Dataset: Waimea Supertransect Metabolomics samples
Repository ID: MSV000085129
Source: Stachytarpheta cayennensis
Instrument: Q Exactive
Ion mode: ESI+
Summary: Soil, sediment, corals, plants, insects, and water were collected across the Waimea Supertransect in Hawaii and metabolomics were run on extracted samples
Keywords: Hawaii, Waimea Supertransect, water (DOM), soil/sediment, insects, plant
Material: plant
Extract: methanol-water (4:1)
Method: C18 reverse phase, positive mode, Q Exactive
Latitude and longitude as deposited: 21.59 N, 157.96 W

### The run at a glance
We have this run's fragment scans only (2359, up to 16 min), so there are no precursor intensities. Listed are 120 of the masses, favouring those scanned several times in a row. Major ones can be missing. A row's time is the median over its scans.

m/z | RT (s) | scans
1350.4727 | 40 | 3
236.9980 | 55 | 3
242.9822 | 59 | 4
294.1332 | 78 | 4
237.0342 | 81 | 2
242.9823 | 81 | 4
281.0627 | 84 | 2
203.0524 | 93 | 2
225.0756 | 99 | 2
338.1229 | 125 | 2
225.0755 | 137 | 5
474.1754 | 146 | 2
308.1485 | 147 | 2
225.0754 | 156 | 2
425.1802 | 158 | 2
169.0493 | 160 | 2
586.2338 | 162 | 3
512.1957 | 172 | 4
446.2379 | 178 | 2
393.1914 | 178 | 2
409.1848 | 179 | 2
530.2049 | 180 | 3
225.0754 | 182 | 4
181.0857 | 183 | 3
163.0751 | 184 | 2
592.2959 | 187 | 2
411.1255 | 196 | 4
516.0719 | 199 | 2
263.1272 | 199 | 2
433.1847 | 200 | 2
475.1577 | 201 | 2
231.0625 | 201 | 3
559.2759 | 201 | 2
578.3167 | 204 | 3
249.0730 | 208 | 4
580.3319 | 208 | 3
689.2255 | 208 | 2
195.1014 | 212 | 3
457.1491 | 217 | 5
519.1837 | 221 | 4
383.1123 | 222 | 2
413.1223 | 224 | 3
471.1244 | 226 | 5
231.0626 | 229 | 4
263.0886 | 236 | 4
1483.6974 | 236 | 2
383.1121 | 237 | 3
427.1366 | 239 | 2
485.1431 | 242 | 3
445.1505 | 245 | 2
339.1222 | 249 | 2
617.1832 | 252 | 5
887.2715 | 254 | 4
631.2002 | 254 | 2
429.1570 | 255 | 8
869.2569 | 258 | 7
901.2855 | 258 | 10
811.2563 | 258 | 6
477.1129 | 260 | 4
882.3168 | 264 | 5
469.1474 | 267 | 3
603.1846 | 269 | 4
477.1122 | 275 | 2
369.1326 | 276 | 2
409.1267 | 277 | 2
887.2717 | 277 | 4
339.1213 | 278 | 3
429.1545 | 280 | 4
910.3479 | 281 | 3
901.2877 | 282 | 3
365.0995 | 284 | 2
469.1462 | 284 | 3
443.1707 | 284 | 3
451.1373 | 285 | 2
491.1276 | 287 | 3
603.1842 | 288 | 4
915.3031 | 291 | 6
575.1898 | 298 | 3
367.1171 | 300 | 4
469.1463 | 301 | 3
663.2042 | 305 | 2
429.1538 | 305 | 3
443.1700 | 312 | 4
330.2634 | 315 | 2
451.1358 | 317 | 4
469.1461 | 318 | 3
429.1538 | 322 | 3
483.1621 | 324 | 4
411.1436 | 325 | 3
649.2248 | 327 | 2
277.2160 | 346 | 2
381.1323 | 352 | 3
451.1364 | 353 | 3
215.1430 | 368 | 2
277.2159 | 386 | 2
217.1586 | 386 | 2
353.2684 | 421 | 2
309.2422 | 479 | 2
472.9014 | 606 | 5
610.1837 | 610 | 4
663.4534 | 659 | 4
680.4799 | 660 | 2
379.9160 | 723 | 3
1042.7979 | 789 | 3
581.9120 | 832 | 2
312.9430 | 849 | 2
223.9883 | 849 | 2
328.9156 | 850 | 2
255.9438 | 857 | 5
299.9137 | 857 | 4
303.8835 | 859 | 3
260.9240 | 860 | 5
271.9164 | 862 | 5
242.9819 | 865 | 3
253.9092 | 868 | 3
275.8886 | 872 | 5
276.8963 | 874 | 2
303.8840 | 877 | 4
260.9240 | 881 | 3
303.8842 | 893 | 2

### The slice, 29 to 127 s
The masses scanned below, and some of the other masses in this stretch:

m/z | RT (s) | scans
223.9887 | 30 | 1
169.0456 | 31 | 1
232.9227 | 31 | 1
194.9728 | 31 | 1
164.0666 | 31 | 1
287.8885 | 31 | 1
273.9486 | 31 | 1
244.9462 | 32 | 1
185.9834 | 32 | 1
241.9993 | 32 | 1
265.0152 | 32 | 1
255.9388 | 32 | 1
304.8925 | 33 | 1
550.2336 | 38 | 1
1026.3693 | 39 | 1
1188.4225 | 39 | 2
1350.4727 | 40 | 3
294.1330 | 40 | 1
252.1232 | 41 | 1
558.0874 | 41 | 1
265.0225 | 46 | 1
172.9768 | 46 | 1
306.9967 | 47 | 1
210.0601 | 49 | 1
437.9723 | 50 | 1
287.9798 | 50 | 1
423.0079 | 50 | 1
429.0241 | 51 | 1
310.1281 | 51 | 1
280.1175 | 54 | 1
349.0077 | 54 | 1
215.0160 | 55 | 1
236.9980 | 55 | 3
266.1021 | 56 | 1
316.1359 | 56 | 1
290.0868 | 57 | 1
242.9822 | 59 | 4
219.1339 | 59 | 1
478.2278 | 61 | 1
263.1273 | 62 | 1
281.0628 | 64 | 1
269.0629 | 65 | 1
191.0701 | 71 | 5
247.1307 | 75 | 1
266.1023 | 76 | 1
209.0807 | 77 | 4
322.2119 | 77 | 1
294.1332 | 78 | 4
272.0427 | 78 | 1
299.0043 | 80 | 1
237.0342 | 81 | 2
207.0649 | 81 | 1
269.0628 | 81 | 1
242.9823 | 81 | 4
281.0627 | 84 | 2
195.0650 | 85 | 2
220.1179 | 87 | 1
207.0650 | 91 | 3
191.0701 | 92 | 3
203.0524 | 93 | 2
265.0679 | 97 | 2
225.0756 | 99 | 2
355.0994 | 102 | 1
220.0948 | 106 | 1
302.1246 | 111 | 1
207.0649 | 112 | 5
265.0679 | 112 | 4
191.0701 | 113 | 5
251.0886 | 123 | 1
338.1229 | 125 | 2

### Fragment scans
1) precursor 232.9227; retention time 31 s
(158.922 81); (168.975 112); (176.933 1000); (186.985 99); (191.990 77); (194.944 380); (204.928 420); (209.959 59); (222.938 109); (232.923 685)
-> Likely inorganic or metal-containing ion. Confidence 0.80.

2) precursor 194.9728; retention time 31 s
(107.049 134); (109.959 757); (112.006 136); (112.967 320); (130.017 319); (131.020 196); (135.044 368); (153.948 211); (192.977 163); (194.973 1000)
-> No annotation.

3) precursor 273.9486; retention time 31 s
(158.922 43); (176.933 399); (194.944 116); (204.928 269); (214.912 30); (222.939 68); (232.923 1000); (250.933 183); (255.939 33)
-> Likely inorganic or metal-containing ion. Confidence 0.80.

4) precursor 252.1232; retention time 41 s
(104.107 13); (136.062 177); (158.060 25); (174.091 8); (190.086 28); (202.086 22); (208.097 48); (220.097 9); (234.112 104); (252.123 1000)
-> Ion formula probably C13H18NO4+. This ion alone may not settle the call. Confidence 0.87.
Assigned peaks: 252.123 C13H18NO4+ precursor | 234.112 C13H16NO3+ loss of H2O | 220.097 C12H14NO3+ loss of CH4O | 208.097 C11H14NO3+ loss of C2H4O | 202.086 C12H12NO2+ | 190.086 C11H12NO2+ loss of C2H6O2 | 174.091 C11H12NO+ loss of C2H6O3 | 158.060 C10H8NO+ | 104.107 C5H14NO+ loss of C8H4O3

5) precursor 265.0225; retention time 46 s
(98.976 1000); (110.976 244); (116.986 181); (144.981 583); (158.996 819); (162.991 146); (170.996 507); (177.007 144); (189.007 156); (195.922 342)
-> Probably not a sample metabolite as such: calcium adduct ion, CaC7H13O8+. Confidence 0.97.

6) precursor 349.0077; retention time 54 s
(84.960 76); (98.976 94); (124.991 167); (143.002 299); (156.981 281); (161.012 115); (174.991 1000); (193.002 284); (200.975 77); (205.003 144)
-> Likely metal adduct ion. Confidence 0.57.

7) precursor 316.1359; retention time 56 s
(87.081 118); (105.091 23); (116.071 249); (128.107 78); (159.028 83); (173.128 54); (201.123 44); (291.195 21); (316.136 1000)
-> Ion formula probably C12H23NNaO7+. This scan alone may not settle the call. Confidence 0.72.
Assigned peaks: 316.136 C12H23NNaO7+ precursor | 128.107 C7H14NO+ loss of C5H9NaO6 | 116.071 C5H10NO2+ | 105.091 C5H13O2+ | 87.081 C5H11O+
Structure candidates for C12H23NO7 [M+Na]+, most likely first: CC(C)CC(NC(C=O)C(O)C(O)C(O)CO)C(=O)O: 0.05 | CCC(C)C(NC(C=O)C(O)C(O)C(O)CO)C(=O)O (in silico): 0.05 | other: 0.90

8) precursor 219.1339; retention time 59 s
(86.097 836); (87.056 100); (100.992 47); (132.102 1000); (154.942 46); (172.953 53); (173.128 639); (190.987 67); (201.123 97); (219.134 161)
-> Tentatively Serylleucine, CC(C)CC(NC(=O)C(N)CO)C(=O)O or a related isomer (C9H18N2O4, [M+H]+). Confidence 0.70. Class: Carboxylic acids and derivatives.
Assigned peaks: 219.134 C9H19N2O4+ precursor | 201.123 C9H17N2O3+ loss of H2O | 173.128 C8H17N2O2+ loss of CH2O2 | 132.102 C6H14NO2+ loss of C3H5NO2 | 87.056 C3H7N2O+ loss of C6H12O3 | 86.097 C5H12N+ loss of C4H7NO4

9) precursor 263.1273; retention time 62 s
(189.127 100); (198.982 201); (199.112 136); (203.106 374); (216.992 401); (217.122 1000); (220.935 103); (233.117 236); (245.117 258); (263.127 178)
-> C15H19O4+; most likely C15H18O4 as [M+H]+. No structure assigned. Confidence 0.89.
Assigned peaks: 263.127 C15H19O4+ precursor | 245.117 C15H17O3+ loss of H2O | 233.117 C14H17O3+ loss of CH2O | 217.122 C14H17O2+ loss of CH2O2 | 203.106 C13H15O2+ loss of C2H4O2 | 199.112 C14H15O+ loss of CH2O2 + H2O | 189.127 C13H17O+ loss of C2H2O3

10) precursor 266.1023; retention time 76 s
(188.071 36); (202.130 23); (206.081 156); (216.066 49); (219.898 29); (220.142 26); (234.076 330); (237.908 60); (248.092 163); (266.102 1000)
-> C13H16NO5+; most likely C13H15NO5 as [M+H]+. No structure assigned. Confidence 0.71.
Assigned peaks: 266.102 C13H16NO5+ precursor | 248.092 C13H14NO4+ loss of H2O | 234.076 C12H12NO4+ loss of CH4O | 216.066 C12H10NO3+ | 206.081 C11H12NO3+ loss of C2H4O2 | 188.071 C11H10NO2+ loss of C2H6O3

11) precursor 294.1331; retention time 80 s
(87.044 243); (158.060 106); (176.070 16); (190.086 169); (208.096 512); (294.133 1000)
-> Ion formula C15H20NO5+; adduct and structure open. Confidence 0.98.
Assigned peaks: 294.133 C15H20NO5+ precursor | 208.096 C11H14NO3+ loss of C4H6O2 | 190.086 C11H12NO2+ loss of C4H8O3 | 158.060 C10H8NO+ loss of C5H12O4 | 87.044 C4H7O2+

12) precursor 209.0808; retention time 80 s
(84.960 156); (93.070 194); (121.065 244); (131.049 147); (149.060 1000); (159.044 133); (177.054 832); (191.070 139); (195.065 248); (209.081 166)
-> Ion formula C11H13O4+; adduct and structure open. Confidence 1.00.
Assigned peaks: 209.081 C11H13O4+ precursor | 195.065 C10H11O4+ loss of CH2 | 191.070 C11H11O3+ loss of H2O | 177.054 C10H9O3+ loss of CH4O | 159.044 C10H7O2+ | 149.060 C9H9O2+ loss of C2H4O2 | 131.049 C9H7O+ loss of C2H6O3 | 121.065 C8H9O+ loss of C3H4O3 | 93.070 C7H9+ loss of C4H4O4

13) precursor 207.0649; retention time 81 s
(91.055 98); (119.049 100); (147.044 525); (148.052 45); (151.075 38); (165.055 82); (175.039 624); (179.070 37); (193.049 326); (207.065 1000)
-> Ion formula C11H11O4+; adduct and structure open. Confidence 1.00.
Assigned peaks: 207.065 C11H11O4+ precursor | 193.049 C10H9O4+ loss of CH2 | 179.070 C10H11O3+ loss of CO | 175.039 C10H7O3+ loss of CH4O | 165.055 C9H9O3+ loss of C2H2O | 151.075 C9H11O2+ loss of C2O2 | 147.044 C9H7O2+ loss of C2H4O2 | 119.049 C8H7O+ loss of C3H4O3 | 91.055 C7H7+ loss of C4H4O4

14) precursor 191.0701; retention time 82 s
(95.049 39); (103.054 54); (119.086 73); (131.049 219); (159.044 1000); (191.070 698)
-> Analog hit: Sinapyl alcohol | COc1cc(C=CCO)cc(OC)c1O | [M+H-H2O]+ | delta -2.0157 | -H2. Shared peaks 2, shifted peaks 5. Ion formula C11H11O3+. Treat the relationship as a lead only.
Assigned peaks: 191.070 C11H11O3+ precursor | 159.044 C10H7O2+ loss of CH4O | 131.049 C9H7O+ loss of C2H4O2 | 119.086 C9H11+ loss of C2O3 | 103.054 C8H7+ loss of C3H4O3 | 95.049 C6H7O+ loss of C5H4O2

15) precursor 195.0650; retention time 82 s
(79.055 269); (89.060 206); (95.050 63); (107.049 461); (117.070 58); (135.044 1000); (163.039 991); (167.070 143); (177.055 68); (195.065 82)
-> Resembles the [M+H-H2O]+ spectrum of Sinapyl alcohol (COc1cc(C=CCO)cc(OC)c1O, m/z 193.0859); the precursor differs by +O -CH2. (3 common, 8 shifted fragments) Ion formula C10H11O4+. The scaffold is a hypothesis.
Assigned peaks: 195.065 C10H11O4+ precursor | 167.070 C9H11O3+ loss of CO | 163.039 C9H7O3+ loss of CH4O | 135.044 C8H7O2+ loss of C2H4O2 | 107.049 C7H7O+ loss of C3H4O3 | 95.050 C6H7O+ loss of C4H4O3 | 79.055 C6H7+ loss of C4H4O4

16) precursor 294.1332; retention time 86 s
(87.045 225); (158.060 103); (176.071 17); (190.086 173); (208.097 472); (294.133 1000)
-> Ion formula C15H20NO5+; adduct and structure open. Confidence 0.98.
Assigned peaks: 294.133 C15H20NO5+ precursor | 208.097 C11H14NO3+ loss of C4H6O2 | 190.086 C11H12NO2+ loss of C4H8O3 | 158.060 C10H8NO+ loss of C5H12O4 | 87.045 C4H7O2+

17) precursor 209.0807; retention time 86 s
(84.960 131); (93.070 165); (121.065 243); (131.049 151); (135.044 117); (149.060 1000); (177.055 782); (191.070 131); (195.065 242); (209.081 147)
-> Ion formula C11H13O4+; adduct and structure open. Confidence 1.00.
Assigned peaks: 209.081 C11H13O4+ precursor | 195.065 C10H11O4+ loss of CH2 | 191.070 C11H11O3+ loss of H2O | 177.055 C10H9O3+ loss of CH4O | 149.060 C9H9O2+ loss of C2H4O2 | 135.044 C8H7O2+ loss of C3H6O2 | 131.049 C9H7O+ loss of C2H6O3 | 121.065 C8H9O+ loss of C3H4O3 | 93.070 C7H9+ loss of C4H4O4

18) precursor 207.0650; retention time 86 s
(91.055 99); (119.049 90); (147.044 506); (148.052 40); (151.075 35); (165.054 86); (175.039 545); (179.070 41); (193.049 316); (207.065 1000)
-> Ion formula C11H11O4+; adduct and structure open. Confidence 1.00.
Assigned peaks: 207.065 C11H11O4+ precursor | 193.049 C10H9O4+ loss of CH2 | 179.070 C10H11O3+ loss of CO | 175.039 C10H7O3+ loss of CH4O | 165.054 C9H9O3+ loss of C2H2O | 151.075 C9H11O2+ loss of C2O2 | 147.044 C9H7O2+ loss of C2H4O2 | 119.049 C8H7O+ loss of C3H4O3 | 91.055 C7H7+ loss of C4H4O4

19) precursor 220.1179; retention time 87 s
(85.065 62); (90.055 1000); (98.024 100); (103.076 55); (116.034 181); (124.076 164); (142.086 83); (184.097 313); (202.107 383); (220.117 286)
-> [M+H]+, C9H17NO5, CC(C)(CO)C(O)C(=O)NCCC(=O)O, pantothenic acid [level 2]. Class: Organic oxygen compounds > Organooxygen compounds.
Assigned peaks: 220.117 C9H18NO5+ precursor | 202.107 C9H16NO4+ loss of H2O | 184.097 C9H14NO3+ loss of 2 H2O | 142.086 C7H12NO2+ loss of C2H6O3 | 124.076 C7H10NO+ | 116.034 C4H6NO3+ (piece *C(=O)NCCC(=O)O) | 103.076 C5H11O2+ (piece *C(O)C(C)(C)CO) | 98.024 C4H4NO2+ | 90.055 C3H8NO2+ loss of C6H10O3 | 85.065 C5H9O+ loss of C4H9NO4

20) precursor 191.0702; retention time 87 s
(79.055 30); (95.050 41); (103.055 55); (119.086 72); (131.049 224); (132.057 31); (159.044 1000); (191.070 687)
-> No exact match. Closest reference: Sinapyl alcohol, COc1cc(C=CCO)cc(OC)c1O ([M+H-H2O]+ 193.0859), shifted by -2.0157 (-H2). (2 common, 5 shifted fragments) That gives C11H11O3+. Treat the relationship as a lead only.
Assigned peaks: 191.070 C11H11O3+ precursor | 159.044 C10H7O2+ loss of CH4O | 131.049 C9H7O+ loss of C2H4O2 | 119.086 C9H11+ loss of C2O3 | 103.055 C8H7+ loss of C3H4O3 | 95.050 C6H7O+ loss of C5H4O2 | 79.055 C6H7+ loss of C5H4O3

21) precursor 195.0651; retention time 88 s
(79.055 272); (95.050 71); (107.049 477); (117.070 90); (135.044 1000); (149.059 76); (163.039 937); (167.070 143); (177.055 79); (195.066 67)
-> Level 3: related to the [M+H-H2O]+ ion of Sinapyl alcohol, COc1cc(C=CCO)cc(OC)c1O, with +O -CH2 (+1.9793 Da). 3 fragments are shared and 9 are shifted. That gives C10H11O4+. Treat the relationship as a lead only.
Assigned peaks: 195.066 C10H11O4+ precursor | 167.070 C9H11O3+ loss of CO | 163.039 C9H7O3+ loss of CH4O | 149.059 C9H9O2+ loss of CH2O2 | 135.044 C8H7O2+ loss of C2H4O2 | 107.049 C7H7O+ loss of C3H4O3 | 95.050 C6H7O+ loss of C4H4O3 | 79.055 C6H7+ loss of C4H4O4

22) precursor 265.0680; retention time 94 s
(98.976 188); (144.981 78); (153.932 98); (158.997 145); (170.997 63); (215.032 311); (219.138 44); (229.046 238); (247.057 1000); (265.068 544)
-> C11H14NaO6+; most likely C11H14O6 as [M+Na]+. No structure assigned. Confidence 0.95.
Assigned peaks: 265.068 C11H14NaO6+ precursor | 247.057 C11H12NaO5+ loss of H2O
Structure candidates for C11H14O6 [M+Na]+, most likely first: COC(=O)C1=COC(O)C2C(C)=CC(O)C12O: 0.11 | COC(=O)C1=COC(O)C2C1C=CC2(O)CO: 0.06 | COC(=O)C1=COC(O)=C2C(C)(O)CCC12O: 0.04 | COC(=O)C1=COC(O)C2C(CO)=CCC12O (in silico): 0.04 | other: 0.75

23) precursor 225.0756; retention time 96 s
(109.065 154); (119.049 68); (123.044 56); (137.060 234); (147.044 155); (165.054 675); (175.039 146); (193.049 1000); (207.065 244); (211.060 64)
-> Ion formula C11H13O5+; adduct and structure open. Confidence 1.00.
Assigned peaks: 211.060 C10H11O5+ loss of CH2 | 207.065 C11H11O4+ loss of H2O | 193.049 C10H9O4+ loss of CH4O | 175.039 C10H7O3+ | 165.054 C9H9O3+ loss of C2H4O2 | 147.044 C9H7O2+ loss of C2H6O3 | 137.060 C8H9O2+ loss of C3H4O3 | 123.044 C7H7O2+ loss of C4H6O3 | 119.049 C8H7O+ loss of C3H6O4 | 109.065 C7H9O+ loss of C4H4O4

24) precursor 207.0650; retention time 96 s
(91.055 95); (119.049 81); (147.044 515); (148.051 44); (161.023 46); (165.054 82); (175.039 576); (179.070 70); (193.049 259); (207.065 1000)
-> Ion formula C11H11O4+; adduct and structure open. Confidence 1.00.
Assigned peaks: 207.065 C11H11O4+ precursor | 193.049 C10H9O4+ loss of CH2 | 179.070 C10H11O3+ loss of CO | 175.039 C10H7O3+ loss of CH4O | 165.054 C9H9O3+ loss of C2H2O | 161.023 C9H5O3+ loss of C2H6O | 147.044 C9H7O2+ loss of C2H4O2 | 119.049 C8H7O+ loss of C3H4O3 | 91.055 C7H7+ loss of C4H4O4

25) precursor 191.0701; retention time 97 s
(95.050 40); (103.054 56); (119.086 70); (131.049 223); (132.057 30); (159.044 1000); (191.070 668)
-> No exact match. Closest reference: Sinapyl alcohol, COc1cc(C=CCO)cc(OC)c1O ([M+H-H2O]+ 193.0859), shifted by -2.0157 (-H2). (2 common, 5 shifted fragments) That gives C11H11O3+. Treat the relationship as a lead only.
Assigned peaks: 191.070 C11H11O3+ precursor | 159.044 C10H7O2+ loss of CH4O | 131.049 C9H7O+ loss of C2H4O2 | 119.086 C9H11+ loss of C2O3 | 103.054 C8H7+ loss of C3H4O3 | 95.050 C6H7O+ loss of C5H4O2

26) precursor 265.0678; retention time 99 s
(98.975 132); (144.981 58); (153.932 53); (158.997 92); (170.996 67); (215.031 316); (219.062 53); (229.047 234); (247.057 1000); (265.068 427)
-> C11H14NaO6+; most likely C11H14O6 as [M+Na]+. No structure assigned. Confidence 0.96.
Assigned peaks: 265.068 C11H14NaO6+ precursor | 247.057 C11H12NaO5+ loss of H2O | 219.062 C10H12NaO4+ loss of CH2O2
Structure candidates for C11H14O6 [M+Na]+, most likely first: COC(=O)C1=COC(O)C2C(C)=CC(O)C12O: 0.11 | COC(=O)C1=COC(O)C2C1C=CC2(O)CO: 0.06 | COC(=O)C1=COC(O)=C2C(C)(O)CCC12O: 0.04 | COC(=O)C1=COC(O)C2C(CO)=CCC12O (in silico): 0.04 | other: 0.75

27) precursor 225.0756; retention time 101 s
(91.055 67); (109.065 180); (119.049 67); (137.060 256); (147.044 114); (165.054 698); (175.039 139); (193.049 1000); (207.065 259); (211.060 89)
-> Ion formula C11H13O5+; adduct and structure open. Confidence 1.00.
Assigned peaks: 211.060 C10H11O5+ loss of CH2 | 207.065 C11H11O4+ loss of H2O | 193.049 C10H9O4+ loss of CH4O | 175.039 C10H7O3+ | 165.054 C9H9O3+ loss of C2H4O2 | 147.044 C9H7O2+ loss of C2H6O3 | 137.060 C8H9O2+ loss of C3H4O3 | 119.049 C8H7O+ loss of C3H6O4 | 109.065 C7H9O+ loss of C4H4O4 | 91.055 C7H7+ loss of C4H6O5

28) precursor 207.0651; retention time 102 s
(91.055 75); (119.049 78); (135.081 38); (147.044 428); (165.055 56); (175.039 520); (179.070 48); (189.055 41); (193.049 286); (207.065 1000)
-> Ion formula C11H11O4+; adduct and structure open. Confidence 1.00.
Assigned peaks: 207.065 C11H11O4+ precursor | 193.049 C10H9O4+ loss of CH2 | 189.055 C11H9O3+ loss of H2O | 179.070 C10H11O3+ loss of CO | 175.039 C10H7O3+ loss of CH4O | 165.055 C9H9O3+ loss of C2H2O | 147.044 C9H7O2+ loss of C2H4O2 | 135.081 C9H11O+ loss of C2O3 | 119.049 C8H7O+ loss of C3H4O3 | 91.055 C7H7+ loss of C4H4O4

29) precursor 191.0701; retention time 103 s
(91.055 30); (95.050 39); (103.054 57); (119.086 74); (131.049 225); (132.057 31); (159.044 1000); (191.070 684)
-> Level 3: related to the [M+H-H2O]+ ion of Sinapyl alcohol, COc1cc(C=CCO)cc(OC)c1O, with -H2 (-2.0157 Da). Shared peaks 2, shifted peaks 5. Ion formula C11H11O3+. The link is tentative.
Assigned peaks: 191.070 C11H11O3+ precursor | 159.044 C10H7O2+ loss of CH4O | 131.049 C9H7O+ loss of C2H4O2 | 119.086 C9H11+ loss of C2O3 | 103.054 C8H7+ loss of C3H4O3 | 95.050 C6H7O+ loss of C5H4O2 | 91.055 C7H7+ loss of C4H4O3

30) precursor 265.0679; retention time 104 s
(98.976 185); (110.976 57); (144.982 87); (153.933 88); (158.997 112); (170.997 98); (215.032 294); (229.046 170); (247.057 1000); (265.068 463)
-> C11H14NaO6+; most likely C11H14O6 as [M+Na]+. No structure assigned. Confidence 0.94.
Assigned peaks: 265.068 C11H14NaO6+ precursor | 247.057 C11H12NaO5+ loss of H2O
Structure candidates for C11H14O6 [M+Na]+, most likely first: COC(=O)C1=COC(O)C2C(C)=CC(O)C12O: 0.11 | COC(=O)C1=COC(O)C2C1C=CC2(O)CO: 0.06 | COC(=O)C1=COC(O)=C2C(C)(O)CCC12O: 0.04 | COC(=O)C1=COC(O)C2C(CO)=CCC12O (in silico): 0.04 | other: 0.75

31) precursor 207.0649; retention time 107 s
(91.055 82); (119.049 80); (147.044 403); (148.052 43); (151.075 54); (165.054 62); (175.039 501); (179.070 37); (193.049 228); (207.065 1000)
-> Ion formula C11H11O4+; adduct and structure open. Confidence 1.00.
Assigned peaks: 207.065 C11H11O4+ precursor | 193.049 C10H9O4+ loss of CH2 | 179.070 C10H11O3+ loss of CO | 175.039 C10H7O3+ loss of CH4O | 165.054 C9H9O3+ loss of C2H2O | 151.075 C9H11O2+ loss of C2O2 | 147.044 C9H7O2+ loss of C2H4O2 | 119.049 C8H7O+ loss of C3H4O3 | 91.055 C7H7+ loss of C4H4O4

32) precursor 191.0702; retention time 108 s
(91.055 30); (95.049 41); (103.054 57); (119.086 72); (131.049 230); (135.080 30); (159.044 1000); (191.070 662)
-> Ion formula C11H11O3+; adduct and structure open. Confidence 1.00.
Assigned peaks: 191.070 C11H11O3+ precursor | 159.044 C10H7O2+ loss of CH4O | 131.049 C9H7O+ loss of C2H4O2 | 119.086 C9H11+ loss of C2O3 | 103.054 C8H7+ loss of C3H4O3 | 95.049 C6H7O+ loss of C5H4O2

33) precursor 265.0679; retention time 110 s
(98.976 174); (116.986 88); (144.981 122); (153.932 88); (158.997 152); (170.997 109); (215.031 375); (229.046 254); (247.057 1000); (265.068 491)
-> C11H14NaO6+; most likely C11H14O6 as [M+Na]+. No structure assigned. Confidence 0.94.
Assigned peaks: 265.068 C11H14NaO6+ precursor | 247.057 C11H12NaO5+ loss of H2O
Structure candidates for C11H14O6 [M+Na]+, most likely first: COC(=O)C1=COC(O)C2C(C)=CC(O)C12O: 0.11 | COC(=O)C1=COC(O)C2C1C=CC2(O)CO: 0.06 | COC(=O)C1=COC(O)=C2C(C)(O)CCC12O: 0.04 | COC(=O)C1=COC(O)C2C(CO)=CCC12O (in silico): 0.04 | other: 0.75

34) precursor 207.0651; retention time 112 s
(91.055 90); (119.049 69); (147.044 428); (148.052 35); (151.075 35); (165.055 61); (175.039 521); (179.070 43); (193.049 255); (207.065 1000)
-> Ion formula C11H11O4+; adduct and structure open. Confidence 1.00.
Assigned peaks: 207.065 C11H11O4+ precursor | 193.049 C10H9O4+ loss of CH2 | 179.070 C10H11O3+ loss of CO | 175.039 C10H7O3+ loss of CH4O | 165.055 C9H9O3+ loss of C2H2O | 151.075 C9H11O2+ loss of C2O2 | 147.044 C9H7O2+ loss of C2H4O2 | 119.049 C8H7O+ loss of C3H4O3 | 91.055 C7H7+ loss of C4H4O4

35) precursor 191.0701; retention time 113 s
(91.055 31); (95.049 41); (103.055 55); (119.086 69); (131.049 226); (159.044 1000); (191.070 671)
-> Level 3: related to the [M+H-H2O]+ ion of Sinapyl alcohol, COc1cc(C=CCO)cc(OC)c1O, with -H2 (-2.0157 Da). 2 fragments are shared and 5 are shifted. Ion formula C11H11O3+. The link is tentative.
Assigned peaks: 191.070 C11H11O3+ precursor | 159.044 C10H7O2+ loss of CH4O | 131.049 C9H7O+ loss of C2H4O2 | 119.086 C9H11+ loss of C2O3 | 103.055 C8H7+ loss of C3H4O3 | 95.049 C6H7O+ loss of C5H4O2 | 91.055 C7H7+ loss of C4H4O3

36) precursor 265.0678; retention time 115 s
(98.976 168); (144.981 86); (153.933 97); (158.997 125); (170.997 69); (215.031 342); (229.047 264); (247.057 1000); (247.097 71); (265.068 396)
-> C11H14NaO6+; most likely C11H14O6 as [M+Na]+. No structure assigned. Confidence 0.95.
Assigned peaks: 265.068 C11H14NaO6+ precursor | 247.057 C11H12NaO5+ loss of H2O
Structure candidates for C11H14O6 [M+Na]+, most likely first: COC(=O)C1=COC(O)C2C(C)=CC(O)C12O: 0.11 | COC(=O)C1=COC(O)C2C1C=CC2(O)CO: 0.06 | COC(=O)C1=COC(O)=C2C(C)(O)CCC12O: 0.04 | COC(=O)C1=COC(O)C2C(CO)=CCC12O (in silico): 0.04 | other: 0.75

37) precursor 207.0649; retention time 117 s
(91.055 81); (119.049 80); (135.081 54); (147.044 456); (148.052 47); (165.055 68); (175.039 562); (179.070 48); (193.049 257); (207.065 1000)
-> Ion formula C11H11O4+; adduct and structure open. Confidence 1.00.
Assigned peaks: 207.065 C11H11O4+ precursor | 193.049 C10H9O4+ loss of CH2 | 179.070 C10H11O3+ loss of CO | 175.039 C10H7O3+ loss of CH4O | 165.055 C9H9O3+ loss of C2H2O | 147.044 C9H7O2+ loss of C2H4O2 | 135.081 C9H11O+ loss of C2O3 | 119.049 C8H7O+ loss of C3H4O3 | 91.055 C7H7+ loss of C4H4O4

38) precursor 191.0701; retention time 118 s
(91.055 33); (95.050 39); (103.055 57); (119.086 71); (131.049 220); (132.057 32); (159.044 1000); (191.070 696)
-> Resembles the [M+H-H2O]+ spectrum of Sinapyl alcohol (COc1cc(C=CCO)cc(OC)c1O, m/z 193.0859); the precursor differs by -H2. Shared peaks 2, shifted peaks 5. Ion formula C11H11O3+. The link is tentative.
Assigned peaks: 191.070 C11H11O3+ precursor | 159.044 C10H7O2+ loss of CH4O | 131.049 C9H7O+ loss of C2H4O2 | 119.086 C9H11+ loss of C2O3 | 103.055 C8H7+ loss of C3H4O3 | 95.050 C6H7O+ loss of C5H4O2 | 91.055 C7H7+ loss of C4H4O3

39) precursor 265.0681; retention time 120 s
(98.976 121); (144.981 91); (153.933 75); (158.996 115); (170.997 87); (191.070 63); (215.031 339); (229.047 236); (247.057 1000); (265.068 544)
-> C11H14NaO6+; most likely C11H14O6 as [M+Na]+. No structure assigned. Confidence 0.95.
Assigned peaks: 265.068 C11H14NaO6+ precursor | 247.057 C11H12NaO5+ loss of H2O | 191.070 C11H11O3+
Structure candidates for C11H14O6 [M+Na]+, most likely first: COC(=O)C1=COC(O)C2C(C)=CC(O)C12O: 0.11 | COC(=O)C1=COC(O)C2C1C=CC2(O)CO: 0.06 | COC(=O)C1=COC(O)=C2C(C)(O)CCC12O: 0.04 | COC(=O)C1=COC(O)C2C(CO)=CCC12O (in silico): 0.04 | other: 0.75

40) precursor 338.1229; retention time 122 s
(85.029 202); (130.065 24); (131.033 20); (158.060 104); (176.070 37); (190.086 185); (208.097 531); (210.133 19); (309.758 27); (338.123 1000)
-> Ion formula C16H20NO7+; adduct and structure open. Confidence 1.00.
Assigned peaks: 338.123 C16H20NO7+ precursor | 208.097 C11H14NO3+ loss of C5H6O4 | 190.086 C11H12NO2+ loss of C5H8O5 | 176.070 C10H10NO2+ loss of C6H10O5 | 158.060 C10H8NO+ loss of C6H12O6 | 130.065 C9H8N+ | 85.029 C4H5O2+

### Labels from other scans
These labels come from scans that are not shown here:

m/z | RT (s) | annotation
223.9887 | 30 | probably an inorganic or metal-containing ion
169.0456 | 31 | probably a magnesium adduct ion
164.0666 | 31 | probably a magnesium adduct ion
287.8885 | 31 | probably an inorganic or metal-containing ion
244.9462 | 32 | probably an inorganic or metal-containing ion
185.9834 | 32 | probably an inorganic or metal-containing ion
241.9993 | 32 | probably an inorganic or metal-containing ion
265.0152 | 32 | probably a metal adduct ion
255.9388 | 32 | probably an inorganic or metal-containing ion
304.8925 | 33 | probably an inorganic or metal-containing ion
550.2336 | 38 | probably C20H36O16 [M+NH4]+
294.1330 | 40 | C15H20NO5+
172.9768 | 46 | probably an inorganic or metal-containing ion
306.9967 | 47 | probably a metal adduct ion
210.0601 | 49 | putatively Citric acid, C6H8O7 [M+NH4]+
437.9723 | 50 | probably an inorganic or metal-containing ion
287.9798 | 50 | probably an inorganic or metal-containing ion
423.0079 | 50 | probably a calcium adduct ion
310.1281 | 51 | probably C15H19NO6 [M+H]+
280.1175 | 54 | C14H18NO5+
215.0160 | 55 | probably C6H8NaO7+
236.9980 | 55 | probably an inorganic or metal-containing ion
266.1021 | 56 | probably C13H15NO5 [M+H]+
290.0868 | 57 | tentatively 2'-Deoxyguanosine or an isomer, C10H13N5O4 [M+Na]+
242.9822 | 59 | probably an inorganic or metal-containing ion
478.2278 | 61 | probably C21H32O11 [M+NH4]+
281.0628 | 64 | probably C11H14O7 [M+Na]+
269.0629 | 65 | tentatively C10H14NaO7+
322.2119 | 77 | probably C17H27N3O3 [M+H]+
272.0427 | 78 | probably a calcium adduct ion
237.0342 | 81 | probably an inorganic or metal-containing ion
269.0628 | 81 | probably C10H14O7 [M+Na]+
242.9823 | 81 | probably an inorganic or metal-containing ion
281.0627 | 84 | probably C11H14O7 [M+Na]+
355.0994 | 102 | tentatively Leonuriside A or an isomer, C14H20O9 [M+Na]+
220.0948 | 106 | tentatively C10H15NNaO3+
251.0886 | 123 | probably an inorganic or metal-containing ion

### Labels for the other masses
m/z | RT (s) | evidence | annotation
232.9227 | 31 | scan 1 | probably an inorganic or metal-containing ion
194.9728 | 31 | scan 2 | unassigned
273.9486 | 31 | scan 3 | probably an inorganic or metal-containing ion
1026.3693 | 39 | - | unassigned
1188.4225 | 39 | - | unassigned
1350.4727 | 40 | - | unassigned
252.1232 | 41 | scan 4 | tentatively C13H18NO4+
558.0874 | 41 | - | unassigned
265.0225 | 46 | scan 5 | probably a calcium adduct ion
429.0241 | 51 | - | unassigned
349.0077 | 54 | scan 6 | probably a metal adduct ion
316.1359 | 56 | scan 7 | tentatively C12H23NNaO7+
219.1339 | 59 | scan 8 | tentatively Serylleucine or an isomer, C9H18N2O4 [M+H]+
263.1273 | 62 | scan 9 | probably C15H18O4 [M+H]+
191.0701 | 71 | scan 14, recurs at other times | C11H11O3+ (perhaps background, or a peak's tail)
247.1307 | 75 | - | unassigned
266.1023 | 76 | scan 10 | probably C13H15NO5 [M+H]+
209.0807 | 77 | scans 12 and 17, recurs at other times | C11H13O4+ (perhaps background, or a peak's tail)
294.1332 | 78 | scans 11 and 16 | C15H20NO5+
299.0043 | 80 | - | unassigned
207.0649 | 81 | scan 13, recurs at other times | C11H11O4+ (perhaps background, or a peak's tail)
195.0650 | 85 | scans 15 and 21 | C10H11O4+
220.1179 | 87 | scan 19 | putatively pantothenic acid, C9H17NO5 [M+H]+
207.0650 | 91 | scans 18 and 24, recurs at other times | C11H11O4+ (perhaps background, or a peak's tail)
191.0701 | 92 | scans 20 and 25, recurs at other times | C11H11O3+ (perhaps background, or a peak's tail)
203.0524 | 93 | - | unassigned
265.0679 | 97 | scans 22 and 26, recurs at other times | probably C11H14O6 [M+Na]+ (perhaps background, or a peak's tail)
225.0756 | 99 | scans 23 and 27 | C11H13O5+
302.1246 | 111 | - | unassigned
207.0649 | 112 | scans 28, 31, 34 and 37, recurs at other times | C11H11O4+ (perhaps background, or a peak's tail)
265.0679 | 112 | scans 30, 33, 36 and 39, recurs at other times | probably C11H14O6 [M+Na]+ (perhaps background, or a peak's tail)
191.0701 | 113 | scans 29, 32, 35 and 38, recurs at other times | C11H11O3+ (perhaps background, or a peak's tail)
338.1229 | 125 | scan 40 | C16H20NO7+